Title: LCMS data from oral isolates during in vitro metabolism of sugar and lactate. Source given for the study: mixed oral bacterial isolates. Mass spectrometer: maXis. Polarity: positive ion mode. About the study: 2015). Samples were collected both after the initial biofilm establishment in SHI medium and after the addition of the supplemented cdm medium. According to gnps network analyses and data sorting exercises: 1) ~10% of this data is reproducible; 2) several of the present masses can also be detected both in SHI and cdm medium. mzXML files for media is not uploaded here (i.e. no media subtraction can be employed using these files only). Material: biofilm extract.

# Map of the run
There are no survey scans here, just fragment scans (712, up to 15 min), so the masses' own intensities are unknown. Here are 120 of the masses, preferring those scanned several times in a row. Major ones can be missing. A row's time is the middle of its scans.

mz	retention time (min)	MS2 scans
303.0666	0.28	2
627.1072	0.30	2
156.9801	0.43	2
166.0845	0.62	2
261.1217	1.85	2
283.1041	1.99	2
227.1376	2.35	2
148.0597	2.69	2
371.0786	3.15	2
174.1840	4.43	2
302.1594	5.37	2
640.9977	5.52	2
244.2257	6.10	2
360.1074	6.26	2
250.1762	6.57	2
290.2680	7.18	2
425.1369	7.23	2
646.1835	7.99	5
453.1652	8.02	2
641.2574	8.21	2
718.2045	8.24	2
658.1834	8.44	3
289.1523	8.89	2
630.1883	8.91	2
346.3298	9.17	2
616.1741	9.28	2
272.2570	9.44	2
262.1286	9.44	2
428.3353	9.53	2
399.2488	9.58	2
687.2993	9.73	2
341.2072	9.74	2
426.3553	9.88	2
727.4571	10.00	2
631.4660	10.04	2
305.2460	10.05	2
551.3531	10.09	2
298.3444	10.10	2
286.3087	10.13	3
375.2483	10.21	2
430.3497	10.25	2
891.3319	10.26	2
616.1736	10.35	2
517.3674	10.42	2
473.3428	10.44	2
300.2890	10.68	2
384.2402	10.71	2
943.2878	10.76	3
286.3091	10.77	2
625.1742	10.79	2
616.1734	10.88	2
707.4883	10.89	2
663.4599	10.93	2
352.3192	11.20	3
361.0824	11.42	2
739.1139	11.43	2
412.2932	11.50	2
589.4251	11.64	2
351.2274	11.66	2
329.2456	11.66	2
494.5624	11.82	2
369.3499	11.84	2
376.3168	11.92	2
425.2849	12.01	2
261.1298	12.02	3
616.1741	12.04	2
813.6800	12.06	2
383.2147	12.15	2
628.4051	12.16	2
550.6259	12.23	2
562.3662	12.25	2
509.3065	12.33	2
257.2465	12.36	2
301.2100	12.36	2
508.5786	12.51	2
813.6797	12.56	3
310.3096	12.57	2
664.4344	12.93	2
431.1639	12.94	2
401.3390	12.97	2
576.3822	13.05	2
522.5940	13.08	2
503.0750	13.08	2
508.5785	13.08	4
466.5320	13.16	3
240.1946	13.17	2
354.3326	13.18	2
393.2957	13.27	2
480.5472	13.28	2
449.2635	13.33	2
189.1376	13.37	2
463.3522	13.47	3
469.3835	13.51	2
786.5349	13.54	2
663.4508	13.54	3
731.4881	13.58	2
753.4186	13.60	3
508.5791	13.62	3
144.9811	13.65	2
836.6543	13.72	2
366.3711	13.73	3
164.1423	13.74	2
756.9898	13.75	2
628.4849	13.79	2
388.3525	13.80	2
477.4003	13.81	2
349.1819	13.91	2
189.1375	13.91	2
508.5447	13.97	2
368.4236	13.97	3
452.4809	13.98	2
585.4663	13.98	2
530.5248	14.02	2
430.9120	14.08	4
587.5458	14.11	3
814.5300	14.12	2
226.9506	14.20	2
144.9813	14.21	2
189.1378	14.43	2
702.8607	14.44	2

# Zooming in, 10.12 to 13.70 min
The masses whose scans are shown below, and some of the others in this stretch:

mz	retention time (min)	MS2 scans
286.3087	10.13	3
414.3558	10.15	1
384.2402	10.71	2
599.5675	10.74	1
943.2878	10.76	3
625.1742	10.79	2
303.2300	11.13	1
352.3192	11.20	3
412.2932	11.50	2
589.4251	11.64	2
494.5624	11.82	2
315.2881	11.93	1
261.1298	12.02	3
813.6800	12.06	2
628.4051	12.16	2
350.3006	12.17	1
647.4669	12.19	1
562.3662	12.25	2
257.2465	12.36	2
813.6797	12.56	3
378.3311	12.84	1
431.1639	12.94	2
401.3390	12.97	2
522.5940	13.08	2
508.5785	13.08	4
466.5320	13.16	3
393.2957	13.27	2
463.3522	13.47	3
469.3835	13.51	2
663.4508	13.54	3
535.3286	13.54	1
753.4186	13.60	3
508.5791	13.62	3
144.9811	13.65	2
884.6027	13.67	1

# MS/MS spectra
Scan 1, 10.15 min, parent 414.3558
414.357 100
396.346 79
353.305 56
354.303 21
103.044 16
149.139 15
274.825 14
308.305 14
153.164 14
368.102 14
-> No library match. Formula candidates: C24H48NO4+ 0.62. The first would be C24H47NO4 as [M+H]+. Mass differences fit H2O to 396.346. By mass alone: 153.164 C11H21+.

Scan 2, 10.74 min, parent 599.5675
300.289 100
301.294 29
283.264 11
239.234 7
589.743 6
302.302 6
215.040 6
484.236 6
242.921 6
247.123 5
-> Tentative composition C36H75N2O4+. This scan alone may not settle the call. Confidence 0.76.

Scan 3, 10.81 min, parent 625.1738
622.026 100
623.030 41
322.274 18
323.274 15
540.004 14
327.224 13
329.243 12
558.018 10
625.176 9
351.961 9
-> Tentative composition C28H33O16+. This scan alone may not settle the call. Some main peaks are unassigned, so the spectrum may be mixed.

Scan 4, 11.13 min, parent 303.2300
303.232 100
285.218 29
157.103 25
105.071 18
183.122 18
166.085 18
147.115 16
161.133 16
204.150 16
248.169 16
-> The ion is C20H31O2+. This scan alone may not settle the call.

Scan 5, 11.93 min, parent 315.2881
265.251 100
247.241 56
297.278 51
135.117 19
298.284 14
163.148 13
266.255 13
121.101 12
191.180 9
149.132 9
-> Assigned ions: 297.278 C19H37O2+, 265.251 C18H33O+, 247.241 C18H31+, 135.117 C10H15+. C19H39O3+; most likely C19H38O3 as [M+H]+. No structure assigned. Confidence 0.97. Likely class: Fatty Acyls.
Structure candidates for C19H38O3 [M+H]+, most likely first:
  methyl 10-hydroxyoctadecanoate, CCCCCCCCC(O)CCCCCCCCC(=O)OC (0.15)
  methyl 11-hydroxyoctadecanoate, CCCCCCCC(O)CCCCCCCCCC(=O)OC (0.11)
  Methyl 12-hydroxyoctadecanoate, CCCCCCC(O)CCCCCCCCCCC(=O)OC (0.09)
  methyl 13-hydroxyoctadecanoate, CCCCCC(O)CCCCCCCCCCCC(=O)OC (0.09)
  methyl (9R)-9-hydroxyoctadecanoate, CCCCCCCCCC(O)CCCCCCCC(=O)OC (0.09)
  not listed (0.47)

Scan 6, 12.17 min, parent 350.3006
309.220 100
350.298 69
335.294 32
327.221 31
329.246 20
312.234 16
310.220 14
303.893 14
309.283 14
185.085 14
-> The ion is C20H41NNaO2+. Another ion of the same compound would help confirm this. Some main peaks are unassigned, so the spectrum may be mixed.

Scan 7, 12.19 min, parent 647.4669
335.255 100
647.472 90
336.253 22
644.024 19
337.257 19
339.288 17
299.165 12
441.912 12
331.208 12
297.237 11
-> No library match. Formula candidates: C35H68O8P+ 0.17.

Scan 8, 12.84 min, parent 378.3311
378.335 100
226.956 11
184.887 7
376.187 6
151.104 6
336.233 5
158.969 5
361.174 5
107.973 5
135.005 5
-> The ion is C22H45NNaO2+. Another ion of the same compound would help confirm this.

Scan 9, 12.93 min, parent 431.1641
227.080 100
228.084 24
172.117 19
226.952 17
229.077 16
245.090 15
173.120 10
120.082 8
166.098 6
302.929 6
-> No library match. Formula candidates: C22H27N2O5S+ 0.13.

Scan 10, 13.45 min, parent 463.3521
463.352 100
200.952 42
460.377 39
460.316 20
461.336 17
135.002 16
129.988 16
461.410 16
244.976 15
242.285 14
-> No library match. No formula scored well.

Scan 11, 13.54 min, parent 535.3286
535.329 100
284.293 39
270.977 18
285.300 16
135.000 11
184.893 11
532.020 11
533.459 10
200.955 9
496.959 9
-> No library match. No formula scored well.

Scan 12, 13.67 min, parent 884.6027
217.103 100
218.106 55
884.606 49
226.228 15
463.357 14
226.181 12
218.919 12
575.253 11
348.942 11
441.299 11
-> Tentative composition C46H87NNaO13+. Another ion of the same compound would help confirm this. Confidence 0.54.

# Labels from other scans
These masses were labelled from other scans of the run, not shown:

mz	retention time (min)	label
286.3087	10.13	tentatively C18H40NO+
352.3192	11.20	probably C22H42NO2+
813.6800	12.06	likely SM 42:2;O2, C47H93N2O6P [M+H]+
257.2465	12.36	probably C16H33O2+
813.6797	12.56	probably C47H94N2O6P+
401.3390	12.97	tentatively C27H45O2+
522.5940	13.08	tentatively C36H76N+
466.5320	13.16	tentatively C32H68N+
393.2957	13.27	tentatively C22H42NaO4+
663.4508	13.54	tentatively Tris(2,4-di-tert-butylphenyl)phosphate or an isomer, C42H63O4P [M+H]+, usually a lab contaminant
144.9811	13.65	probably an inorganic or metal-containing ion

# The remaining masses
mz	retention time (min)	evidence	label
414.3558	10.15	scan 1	unassigned
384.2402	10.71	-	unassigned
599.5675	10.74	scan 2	tentatively C36H75N2O4+
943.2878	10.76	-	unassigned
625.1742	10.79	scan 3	tentatively C28H33O16+ (the spectrum may be mixed)
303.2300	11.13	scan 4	probably C20H31O2+
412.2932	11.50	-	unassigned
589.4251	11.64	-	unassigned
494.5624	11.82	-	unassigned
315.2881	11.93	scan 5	probably C19H38O3 [M+H]+
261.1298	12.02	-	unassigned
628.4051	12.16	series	probably a PEG-type polymer or detergent, one of a series with steps of C2H4O
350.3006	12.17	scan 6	probably C20H41NNaO2+ (the spectrum may be mixed)
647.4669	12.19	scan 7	unassigned
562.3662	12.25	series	probably a PEG-type polymer or detergent, one of a series with steps of C2H4O
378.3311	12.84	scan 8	probably C22H45NNaO2+
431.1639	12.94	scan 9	unassigned
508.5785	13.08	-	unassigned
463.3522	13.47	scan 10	unassigned
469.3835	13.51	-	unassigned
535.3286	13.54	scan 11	unassigned
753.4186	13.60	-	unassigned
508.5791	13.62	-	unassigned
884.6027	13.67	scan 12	tentatively C46H87NNaO13+